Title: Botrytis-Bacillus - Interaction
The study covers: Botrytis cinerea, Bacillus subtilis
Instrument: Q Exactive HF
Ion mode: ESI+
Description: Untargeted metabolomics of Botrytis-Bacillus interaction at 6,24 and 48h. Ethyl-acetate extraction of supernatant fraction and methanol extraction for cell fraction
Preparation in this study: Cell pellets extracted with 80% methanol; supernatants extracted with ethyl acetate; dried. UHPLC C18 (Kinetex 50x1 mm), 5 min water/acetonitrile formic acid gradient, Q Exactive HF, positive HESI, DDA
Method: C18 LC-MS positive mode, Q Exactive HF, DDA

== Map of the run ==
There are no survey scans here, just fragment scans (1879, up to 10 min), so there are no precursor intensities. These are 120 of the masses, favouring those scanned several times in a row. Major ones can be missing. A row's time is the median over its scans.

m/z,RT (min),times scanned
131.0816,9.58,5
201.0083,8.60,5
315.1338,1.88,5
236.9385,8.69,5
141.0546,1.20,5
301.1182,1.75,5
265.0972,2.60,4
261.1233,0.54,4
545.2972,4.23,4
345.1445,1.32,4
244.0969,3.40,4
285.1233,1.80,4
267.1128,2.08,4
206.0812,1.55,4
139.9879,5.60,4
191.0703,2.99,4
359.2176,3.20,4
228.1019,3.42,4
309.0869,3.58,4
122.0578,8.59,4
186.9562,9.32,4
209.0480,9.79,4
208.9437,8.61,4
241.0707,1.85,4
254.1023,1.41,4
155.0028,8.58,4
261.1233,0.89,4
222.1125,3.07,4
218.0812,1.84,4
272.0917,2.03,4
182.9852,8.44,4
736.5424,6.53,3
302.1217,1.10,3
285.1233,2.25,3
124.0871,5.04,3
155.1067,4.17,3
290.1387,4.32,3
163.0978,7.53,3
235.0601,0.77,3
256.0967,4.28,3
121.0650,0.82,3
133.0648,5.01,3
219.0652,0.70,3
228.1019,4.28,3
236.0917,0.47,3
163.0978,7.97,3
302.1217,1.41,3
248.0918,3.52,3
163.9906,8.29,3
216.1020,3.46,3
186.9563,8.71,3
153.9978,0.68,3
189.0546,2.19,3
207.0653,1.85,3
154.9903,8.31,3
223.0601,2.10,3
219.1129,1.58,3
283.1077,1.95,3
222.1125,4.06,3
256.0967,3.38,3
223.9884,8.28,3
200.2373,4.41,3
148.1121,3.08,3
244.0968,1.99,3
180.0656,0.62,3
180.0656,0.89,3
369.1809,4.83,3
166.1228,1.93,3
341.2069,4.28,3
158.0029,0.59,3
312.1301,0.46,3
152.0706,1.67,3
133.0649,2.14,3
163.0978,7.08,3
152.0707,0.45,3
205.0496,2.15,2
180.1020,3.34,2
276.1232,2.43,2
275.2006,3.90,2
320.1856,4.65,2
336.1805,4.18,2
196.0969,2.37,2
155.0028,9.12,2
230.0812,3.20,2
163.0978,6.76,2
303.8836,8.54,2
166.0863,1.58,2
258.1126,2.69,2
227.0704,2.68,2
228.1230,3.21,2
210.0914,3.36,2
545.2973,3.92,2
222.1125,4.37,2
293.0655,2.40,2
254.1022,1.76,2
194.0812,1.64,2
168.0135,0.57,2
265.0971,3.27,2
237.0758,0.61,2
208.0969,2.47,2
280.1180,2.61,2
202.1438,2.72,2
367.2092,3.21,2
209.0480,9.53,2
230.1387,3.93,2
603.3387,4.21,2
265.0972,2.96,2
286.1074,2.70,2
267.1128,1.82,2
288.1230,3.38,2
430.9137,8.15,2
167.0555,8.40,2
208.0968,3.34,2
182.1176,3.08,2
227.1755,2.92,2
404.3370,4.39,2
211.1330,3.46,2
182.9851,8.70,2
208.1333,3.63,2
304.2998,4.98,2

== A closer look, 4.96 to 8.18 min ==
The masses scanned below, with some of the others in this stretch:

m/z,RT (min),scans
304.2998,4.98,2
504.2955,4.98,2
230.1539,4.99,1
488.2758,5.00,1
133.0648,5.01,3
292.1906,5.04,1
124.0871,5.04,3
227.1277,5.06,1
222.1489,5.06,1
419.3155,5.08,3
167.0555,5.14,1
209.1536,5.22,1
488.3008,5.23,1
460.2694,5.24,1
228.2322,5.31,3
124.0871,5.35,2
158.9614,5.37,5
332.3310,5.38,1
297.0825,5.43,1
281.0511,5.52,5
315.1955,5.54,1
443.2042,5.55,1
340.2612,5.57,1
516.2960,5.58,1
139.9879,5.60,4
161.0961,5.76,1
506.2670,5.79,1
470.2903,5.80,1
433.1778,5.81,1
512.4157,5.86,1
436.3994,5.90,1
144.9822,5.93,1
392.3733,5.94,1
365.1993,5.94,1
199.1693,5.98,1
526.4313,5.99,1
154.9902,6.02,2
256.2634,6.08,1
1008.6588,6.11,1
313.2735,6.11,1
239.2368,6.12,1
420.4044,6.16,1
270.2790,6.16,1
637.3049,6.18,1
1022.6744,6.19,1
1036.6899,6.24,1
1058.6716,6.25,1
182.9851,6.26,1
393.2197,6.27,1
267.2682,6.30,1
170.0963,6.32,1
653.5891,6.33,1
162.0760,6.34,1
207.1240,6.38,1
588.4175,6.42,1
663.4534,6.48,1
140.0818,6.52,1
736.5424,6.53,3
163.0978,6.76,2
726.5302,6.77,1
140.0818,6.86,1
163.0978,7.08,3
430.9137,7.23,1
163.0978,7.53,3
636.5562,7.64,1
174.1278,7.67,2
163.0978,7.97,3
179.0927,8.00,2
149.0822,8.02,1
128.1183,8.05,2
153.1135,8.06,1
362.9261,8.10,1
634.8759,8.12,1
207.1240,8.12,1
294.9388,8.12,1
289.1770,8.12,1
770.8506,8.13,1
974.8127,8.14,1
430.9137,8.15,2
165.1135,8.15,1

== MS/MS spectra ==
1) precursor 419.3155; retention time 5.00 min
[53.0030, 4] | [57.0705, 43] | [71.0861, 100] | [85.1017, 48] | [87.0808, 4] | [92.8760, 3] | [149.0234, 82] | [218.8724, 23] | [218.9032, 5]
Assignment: C26H43O4+; most likely C26H42O4 as [M+H]+. No structure assigned. Class: Benzene and substituted derivatives.
Annotated peaks: 57.0705 C4H9+; 71.0861 C5H11+; 85.1017 C6H13+; 149.0234 C8H5O3+

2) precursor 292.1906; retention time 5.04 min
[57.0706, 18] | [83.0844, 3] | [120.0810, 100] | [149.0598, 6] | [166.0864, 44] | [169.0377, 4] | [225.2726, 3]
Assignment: [M+H]+ of C17H25NO3, probably Phe-C8:0, CCCCCCCC(=O)NC(Cc1ccccc1)C(=O)O. Class: Carboxylic acids and derivatives.
Chance of each structure for C17H25NO3 [M+H]+: Phe-C8:0, CCCCCCCC(=O)NC(Cc1ccccc1)C(=O)O 0.72; none of these 0.28
Annotated peaks: 57.0706 C4H9+ from *CCCC; 120.0810 C8H10N+ phenylalanine immonium; 149.0598 C9H9O2+ from *C(Cc1ccccc1)C(=O)O; 166.0864 C9H12NO2+ from *NC(Cc1ccccc1)C(=O)O

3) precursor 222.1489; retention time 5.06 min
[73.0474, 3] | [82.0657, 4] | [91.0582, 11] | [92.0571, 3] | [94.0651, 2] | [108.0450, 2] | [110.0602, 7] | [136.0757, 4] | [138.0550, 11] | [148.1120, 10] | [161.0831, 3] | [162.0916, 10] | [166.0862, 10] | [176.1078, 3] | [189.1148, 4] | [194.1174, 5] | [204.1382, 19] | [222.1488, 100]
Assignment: Composition C13H20NO2+; not identified further.
Annotated peaks: 82.0657 C5H8N+; 94.0651 C6H8N+; 108.0450 C6H6NO+; 110.0602 C6H8NO+; 136.0757 C8H10NO+; 138.0550 C7H8NO2+; 148.1120 C10H14N+; 161.0831 C10H11NO+•; 162.0916 C10H12NO+; 166.0862 C9H12NO2+; 176.1078 C11H14NO+; 189.1148 C12H15NO+•; 194.1174 C11H16NO2+; 204.1382 C13H18NO+; 222.1488 C13H20NO2+ (precursor)

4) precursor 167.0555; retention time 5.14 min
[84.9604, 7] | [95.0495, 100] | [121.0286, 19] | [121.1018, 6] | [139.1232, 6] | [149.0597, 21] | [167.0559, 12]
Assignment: Ion formula probably C5H11O6+. May be an in-source fragment. Some main peaks are unassigned, so the spectrum may be mixed.

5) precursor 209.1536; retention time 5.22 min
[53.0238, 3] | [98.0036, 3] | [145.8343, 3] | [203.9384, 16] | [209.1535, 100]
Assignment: Ion formula probably C13H21O2+.

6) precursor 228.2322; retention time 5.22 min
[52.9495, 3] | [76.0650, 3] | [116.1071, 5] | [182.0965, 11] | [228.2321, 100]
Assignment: Ion formula probably C14H30NO+. This scan alone may not settle the call.

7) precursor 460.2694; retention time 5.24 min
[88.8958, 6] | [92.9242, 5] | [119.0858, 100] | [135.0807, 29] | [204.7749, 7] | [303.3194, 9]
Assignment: Ion formula probably C26H38NO6+.
Annotated peaks: 119.0858 C9H11+; 135.0807 C9H11O+

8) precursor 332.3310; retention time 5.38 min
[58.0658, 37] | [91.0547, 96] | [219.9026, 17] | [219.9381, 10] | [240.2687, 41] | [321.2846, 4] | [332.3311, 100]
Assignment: [M]+ of C23H42N: Benzyl-dimethyl-tetradecylammonium, CCCCCCCCCCCCCC[N+](C)(C)Cc1ccccc1, or an isomer much like it. Class: Benzene and substituted derivatives.
Annotated peaks: 58.0658 C3H8N+; 91.0547 C7H7+; 240.2687 C16H34N+; 332.3311 C23H42N+ (precursor)

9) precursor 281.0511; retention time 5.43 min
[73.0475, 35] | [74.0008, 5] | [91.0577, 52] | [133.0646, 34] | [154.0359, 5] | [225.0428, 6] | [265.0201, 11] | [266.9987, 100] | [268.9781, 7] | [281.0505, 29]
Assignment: Reads as siloxane background ion.

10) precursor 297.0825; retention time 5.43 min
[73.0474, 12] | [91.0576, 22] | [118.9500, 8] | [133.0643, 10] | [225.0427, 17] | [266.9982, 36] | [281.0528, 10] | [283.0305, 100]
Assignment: Probably not a sample metabolite as such: iron adduct ion, FeC10H25O4S+.

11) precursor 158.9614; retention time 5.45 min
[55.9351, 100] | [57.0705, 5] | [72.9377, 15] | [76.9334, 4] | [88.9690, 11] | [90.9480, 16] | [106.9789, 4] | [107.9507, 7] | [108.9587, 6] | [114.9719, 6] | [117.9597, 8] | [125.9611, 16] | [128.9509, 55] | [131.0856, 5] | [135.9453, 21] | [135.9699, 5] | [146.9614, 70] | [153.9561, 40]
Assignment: Reads as salt cluster ion.

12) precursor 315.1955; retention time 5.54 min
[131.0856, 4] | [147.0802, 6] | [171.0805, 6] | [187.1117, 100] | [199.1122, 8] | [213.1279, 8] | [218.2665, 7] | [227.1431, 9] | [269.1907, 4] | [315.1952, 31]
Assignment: Putatively 1,4a-dimethyl-9-oxo-7-propan-2-yl-3,4,10,10a-tetrahydro-2H-phenanthrene-1-carboxylic acid (C20H26O3, [M+H]+): CC(C)c1ccc2c(c1)C(=O)CC1C(C)(C(=O)O)CCCC21C. Belongs to Prenol lipids.
Annotated peaks: 131.0856 C10H11+; 147.0802 C10H11O+; 171.0805 C12H11O+; 187.1117 C13H15O+; 199.1122 C14H15O+; 213.1279 C15H17O+; 227.1431 C16H19O+; 269.1907 C19H25O+; 315.1952 C20H27O3+ (precursor)

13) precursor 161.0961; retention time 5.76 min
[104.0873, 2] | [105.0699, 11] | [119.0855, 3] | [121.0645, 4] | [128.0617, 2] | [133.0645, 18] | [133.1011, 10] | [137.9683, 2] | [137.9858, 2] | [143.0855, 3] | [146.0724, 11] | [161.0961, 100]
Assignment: Composition C11H13O+; not identified further.
Annotated peaks: 105.0699 C8H9+; 119.0855 C9H11+; 121.0645 C8H9O+; 128.0617 C10H8+•; 133.0645 C9H9O+; 133.1011 C10H13+; 143.0855 C11H11+; 146.0724 C10H10O+•; 161.0961 C11H13O+ (precursor)

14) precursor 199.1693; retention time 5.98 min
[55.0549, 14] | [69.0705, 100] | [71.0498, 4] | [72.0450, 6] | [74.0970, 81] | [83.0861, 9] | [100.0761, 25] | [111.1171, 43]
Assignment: C12H23O2+; most likely C12H22O2 as [M+H]+. No structure assigned.
Annotated peaks: 55.0549 C4H7+; 69.0705 C5H9+; 71.0498 C4H7O+; 83.0861 C6H11+; 111.1171 C8H15+

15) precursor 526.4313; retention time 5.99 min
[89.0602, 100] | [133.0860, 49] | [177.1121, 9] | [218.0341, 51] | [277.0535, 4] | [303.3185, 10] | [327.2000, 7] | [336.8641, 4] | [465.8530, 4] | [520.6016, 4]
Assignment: C27H60NO8+; most likely C27H56O8 as [M+NH4]+. No structure assigned. Class: Organooxygen compounds.
Chance of each structure for C27H56O8 [M+NH4]+: CCCCCCCCCCCCCOCCOCCOCCOCCOCCOCCOCCO 0.19; CCCCCCCCCCCC(C)OCCOCCOCCOCCOCCOCCOCCO (in silico) 0.10; none of these 0.71

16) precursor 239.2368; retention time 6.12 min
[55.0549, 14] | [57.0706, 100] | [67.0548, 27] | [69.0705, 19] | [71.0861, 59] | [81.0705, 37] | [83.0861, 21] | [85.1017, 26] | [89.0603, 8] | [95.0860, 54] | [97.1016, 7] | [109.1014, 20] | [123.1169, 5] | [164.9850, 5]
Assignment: Composition C16H31O+; not identified further. Class: Fatty Acyls.
Annotated peaks: 55.0549 C4H7+; 57.0706 C4H9+; 67.0548 C5H7+; 69.0705 C5H9+; 71.0861 C5H11+; 81.0705 C6H9+; 83.0861 C6H11+; 85.1017 C6H13+; 95.0860 C7H11+; 97.1016 C7H13+; 109.1014 C8H13+; 123.1169 C9H15+

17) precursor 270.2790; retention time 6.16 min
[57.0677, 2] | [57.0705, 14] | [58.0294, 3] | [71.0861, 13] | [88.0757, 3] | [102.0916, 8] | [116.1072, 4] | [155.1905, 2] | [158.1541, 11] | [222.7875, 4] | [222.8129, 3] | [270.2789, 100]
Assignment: C17H36NO+; most likely C17H35NO as [M+H]+. No structure assigned. Class: Fatty Acyls.
Annotated peaks: 57.0705 C4H9+; 58.0294 C2H4NO+; 71.0861 C5H11+; 88.0757 C4H10NO+; 102.0916 C5H12NO+; 116.1072 C6H14NO+; 158.1541 C9H20NO+; 270.2789 C17H36NO+ (precursor)

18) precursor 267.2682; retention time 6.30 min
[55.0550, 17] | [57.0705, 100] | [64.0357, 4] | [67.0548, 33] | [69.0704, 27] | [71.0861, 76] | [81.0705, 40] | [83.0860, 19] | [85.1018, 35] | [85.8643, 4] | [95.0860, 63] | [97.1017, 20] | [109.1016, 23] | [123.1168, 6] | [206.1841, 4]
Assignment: Composition C18H35O+; not identified further. Class: Fatty Acyls.
Annotated peaks: 55.0550 C4H7+; 57.0705 C4H9+; 67.0548 C5H7+; 69.0704 C5H9+; 71.0861 C5H11+; 81.0705 C6H9+; 83.0860 C6H11+; 85.1018 C6H13+; 95.0860 C7H11+; 97.1017 C7H13+; 109.1016 C8H13+; 123.1168 C9H15+

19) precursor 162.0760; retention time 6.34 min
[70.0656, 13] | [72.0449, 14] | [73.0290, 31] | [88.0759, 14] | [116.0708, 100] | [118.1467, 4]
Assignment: C6H12NO4+; most likely C6H11NO4 as [M+H]+. No structure assigned. Class: Carboxylic acids and derivatives.
Annotated peaks: 70.0656 C4H8N+; 72.0449 C3H6NO+; 73.0290 C3H5O2+; 88.0759 C4H10NO+; 116.0708 C5H10NO2+

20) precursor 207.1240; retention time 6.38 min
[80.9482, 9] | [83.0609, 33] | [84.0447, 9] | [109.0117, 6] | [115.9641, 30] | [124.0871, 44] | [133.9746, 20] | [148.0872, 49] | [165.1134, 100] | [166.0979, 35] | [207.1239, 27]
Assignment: Composition C10H15N4O+; not identified further.
Annotated peaks: 83.0609 C4H7N2+; 84.0447 C4H6NO+; 124.0871 C6H10N3+; 148.0872 C8H10N3+; 165.1134 C8H13N4+; 166.0979 C8H12N3O+; 207.1239 C10H15N4O+ (precursor)

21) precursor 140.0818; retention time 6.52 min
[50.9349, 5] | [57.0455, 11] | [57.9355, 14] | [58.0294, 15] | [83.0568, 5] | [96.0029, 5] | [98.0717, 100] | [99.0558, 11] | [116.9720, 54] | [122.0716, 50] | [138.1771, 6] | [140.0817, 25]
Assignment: C6H10N3O+; most likely C6H9N3O as [M+H]+. No structure assigned.
Annotated peaks: 57.0455 C2H5N2+; 58.0294 C2H4NO+; 98.0717 C4H8N3+; 99.0558 C4H7N2O+; 122.0716 C6H8N3+; 140.0817 C6H10N3O+ (precursor)

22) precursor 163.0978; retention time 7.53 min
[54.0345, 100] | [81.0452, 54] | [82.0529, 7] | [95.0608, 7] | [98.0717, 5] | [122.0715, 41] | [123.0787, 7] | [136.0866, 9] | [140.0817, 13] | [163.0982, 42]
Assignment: Composition C8H11N4+; not identified further.
Annotated peaks: 54.0345 C3H4N+; 81.0452 C4H5N2+; 95.0608 C5H7N2+; 98.0717 C4H8N3+; 122.0715 C6H8N3+; 136.0866 C7H10N3+; 163.0982 C8H11N4+ (precursor)

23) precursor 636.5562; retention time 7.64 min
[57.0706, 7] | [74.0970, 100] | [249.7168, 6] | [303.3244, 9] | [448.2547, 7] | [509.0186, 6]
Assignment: Ion formula probably C39H74NO5+. This scan alone may not settle the call.
Annotated peaks: 57.0706 C4H9+

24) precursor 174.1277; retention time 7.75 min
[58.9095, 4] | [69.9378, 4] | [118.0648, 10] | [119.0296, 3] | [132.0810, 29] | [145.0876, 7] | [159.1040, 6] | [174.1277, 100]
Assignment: Tentatively 2,2,4-Trimethyl-1,2-dihydroquinoline, CC1=CC(C)(C)Nc2ccccc21 (C12H15N, [M+H]+).
Chance of each structure for C12H15N [M+H]+: 2,2,4-Trimethyl-1,2-dihydroquinoline, CC1=CC(C)(C)Nc2ccccc21 0.62; CC1Cc2cccc3c2N1C(C)C3 0.03; none of these 0.35
Annotated peaks: 118.0648 C8H8N+; 132.0810 C9H10N+; 159.1040 C11H13N+•; 174.1277 C12H16N+ (precursor)

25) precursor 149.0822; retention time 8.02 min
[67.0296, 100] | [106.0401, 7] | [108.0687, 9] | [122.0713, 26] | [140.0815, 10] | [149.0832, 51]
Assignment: Composition C7H9N4+; not identified further.
Annotated peaks: 67.0296 C3H3N2+; 106.0401 C5H4N3+; 122.0713 C6H8N3+; 149.0832 C7H9N4+ (precursor)

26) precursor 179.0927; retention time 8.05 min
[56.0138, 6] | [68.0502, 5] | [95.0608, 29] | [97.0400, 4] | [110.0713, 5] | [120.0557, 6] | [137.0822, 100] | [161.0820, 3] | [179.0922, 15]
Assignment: Composition C8H11N4O+; not identified further.
Annotated peaks: 56.0138 C2H2NO+; 68.0502 C4H6N+; 95.0608 C5H7N2+; 110.0713 C5H8N3+; 120.0557 C6H6N3+; 137.0822 C6H9N4+; 179.0922 C8H11N4O+ (precursor)

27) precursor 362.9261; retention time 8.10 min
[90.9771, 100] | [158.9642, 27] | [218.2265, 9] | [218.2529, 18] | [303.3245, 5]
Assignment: Reads as salt cluster ion.

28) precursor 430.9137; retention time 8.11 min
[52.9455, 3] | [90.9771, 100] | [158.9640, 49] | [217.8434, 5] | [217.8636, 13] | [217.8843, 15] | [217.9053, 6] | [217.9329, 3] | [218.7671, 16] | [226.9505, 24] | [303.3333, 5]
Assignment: Reads as salt cluster ion.

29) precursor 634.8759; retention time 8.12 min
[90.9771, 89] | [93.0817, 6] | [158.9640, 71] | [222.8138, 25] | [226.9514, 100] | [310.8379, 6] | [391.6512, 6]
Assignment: Reads as salt cluster ion.

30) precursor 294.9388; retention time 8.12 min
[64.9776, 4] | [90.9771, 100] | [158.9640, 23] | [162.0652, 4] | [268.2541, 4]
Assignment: Reads as salt cluster ion.

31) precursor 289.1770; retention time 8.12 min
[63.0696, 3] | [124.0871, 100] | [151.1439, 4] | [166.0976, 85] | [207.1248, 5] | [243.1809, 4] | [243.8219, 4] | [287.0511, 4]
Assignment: C14H21N6O+; most likely C14H20N6O as [M+H]+. No structure assigned. This scan alone may not settle the call.
Annotated peaks: 124.0871 C6H10N3+; 166.0976 C8H12N3O+; 207.1248 C10H15N4O+

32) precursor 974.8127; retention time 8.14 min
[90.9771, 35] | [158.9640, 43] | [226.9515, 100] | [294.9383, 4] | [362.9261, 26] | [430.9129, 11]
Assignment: Reads as salt cluster ion.

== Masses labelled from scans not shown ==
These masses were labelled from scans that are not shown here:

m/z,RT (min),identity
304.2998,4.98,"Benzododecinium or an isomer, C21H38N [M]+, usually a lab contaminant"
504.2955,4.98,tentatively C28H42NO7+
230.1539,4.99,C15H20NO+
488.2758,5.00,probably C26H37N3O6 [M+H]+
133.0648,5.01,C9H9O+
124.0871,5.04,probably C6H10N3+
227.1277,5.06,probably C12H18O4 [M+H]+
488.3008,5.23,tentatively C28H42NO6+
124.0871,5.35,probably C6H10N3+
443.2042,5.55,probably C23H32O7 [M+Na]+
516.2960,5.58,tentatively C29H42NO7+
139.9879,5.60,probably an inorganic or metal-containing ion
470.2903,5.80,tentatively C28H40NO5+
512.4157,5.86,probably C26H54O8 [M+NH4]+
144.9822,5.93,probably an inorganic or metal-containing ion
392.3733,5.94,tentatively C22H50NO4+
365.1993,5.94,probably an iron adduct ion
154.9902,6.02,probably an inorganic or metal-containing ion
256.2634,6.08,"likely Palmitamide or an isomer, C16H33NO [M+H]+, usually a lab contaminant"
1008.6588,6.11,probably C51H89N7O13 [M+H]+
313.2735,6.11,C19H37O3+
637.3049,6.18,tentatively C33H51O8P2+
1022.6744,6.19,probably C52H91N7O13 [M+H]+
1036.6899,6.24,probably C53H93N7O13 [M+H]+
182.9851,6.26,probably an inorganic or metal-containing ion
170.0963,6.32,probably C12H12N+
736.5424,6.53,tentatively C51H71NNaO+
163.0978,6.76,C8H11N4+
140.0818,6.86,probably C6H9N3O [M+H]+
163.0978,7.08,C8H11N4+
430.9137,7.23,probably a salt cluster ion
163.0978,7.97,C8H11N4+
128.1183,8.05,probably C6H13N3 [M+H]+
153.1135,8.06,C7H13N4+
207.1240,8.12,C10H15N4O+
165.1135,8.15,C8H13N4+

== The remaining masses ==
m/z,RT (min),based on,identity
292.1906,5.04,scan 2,"likely Phe-C8:0, C17H25NO3 [M+H]+"
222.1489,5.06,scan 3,C13H20NO2+
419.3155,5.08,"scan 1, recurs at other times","probably C26H42O4 [M+H]+ (perhaps background, or a peak's tail)"
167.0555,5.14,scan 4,tentatively C5H11O6+ (the spectrum may be mixed)
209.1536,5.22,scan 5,tentatively C13H21O2+
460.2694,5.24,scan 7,tentatively C26H38NO6+
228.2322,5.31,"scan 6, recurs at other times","tentatively C14H30NO+ (perhaps background, or a peak's tail)"
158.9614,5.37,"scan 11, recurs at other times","probably a salt cluster ion (perhaps background, or a peak's tail)"
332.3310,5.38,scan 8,"Benzyl-dimethyl-tetradecylammonium or an isomer, C23H42N [M]+, usually a lab contaminant"
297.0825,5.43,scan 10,probably an iron adduct ion
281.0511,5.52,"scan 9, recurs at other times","probably a siloxane background ion (perhaps background, or a peak's tail)"
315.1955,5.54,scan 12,"putatively 1,4a-dimethyl-9-oxo-7-propan-2-yl-3,4,10,10a-tetrahydro-2H-phenanthrene-1-carboxylic acid, C20H26O3 [M+H]+"
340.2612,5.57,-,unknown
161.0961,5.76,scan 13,C11H13O+
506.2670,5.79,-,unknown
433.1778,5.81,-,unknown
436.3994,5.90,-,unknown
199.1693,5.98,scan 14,probably C12H22O2 [M+H]+
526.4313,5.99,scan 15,probably C27H56O8 [M+NH4]+
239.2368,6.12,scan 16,C16H31O+
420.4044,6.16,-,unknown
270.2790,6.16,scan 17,probably C17H35NO [M+H]+
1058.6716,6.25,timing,probably [M+Na]+ of the molecule that gives 1036.6899 (C53H93N7O13)
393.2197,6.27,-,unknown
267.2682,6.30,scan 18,C18H35O+
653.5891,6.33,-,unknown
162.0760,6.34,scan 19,probably C6H11NO4 [M+H]+
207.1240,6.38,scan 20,C10H15N4O+
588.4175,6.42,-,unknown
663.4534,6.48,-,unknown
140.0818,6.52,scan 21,probably C6H9N3O [M+H]+
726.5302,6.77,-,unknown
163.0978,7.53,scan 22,C8H11N4+
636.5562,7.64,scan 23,tentatively C39H74NO5+
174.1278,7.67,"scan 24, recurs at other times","tentatively 2,2,4-Trimethyl-1,2-dihydroquinoline, C12H15N [M+H]+, usually a lab contaminant (perhaps background, or a peak's tail)"
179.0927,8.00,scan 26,C8H11N4O+
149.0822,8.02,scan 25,C7H9N4+
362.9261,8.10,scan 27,probably a salt cluster ion
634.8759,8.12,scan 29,probably a salt cluster ion
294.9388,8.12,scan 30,probably a salt cluster ion
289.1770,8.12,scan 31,probably C14H20N6O [M+H]+
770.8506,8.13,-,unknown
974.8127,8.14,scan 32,probably a salt cluster ion
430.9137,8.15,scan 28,probably a salt cluster ion

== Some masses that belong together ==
- At 6.24 min, 2 masses probably come from one molecule, C53H93N7O13: 1036.6899 [M+H]+ and 1058.6716 [M+Na]+.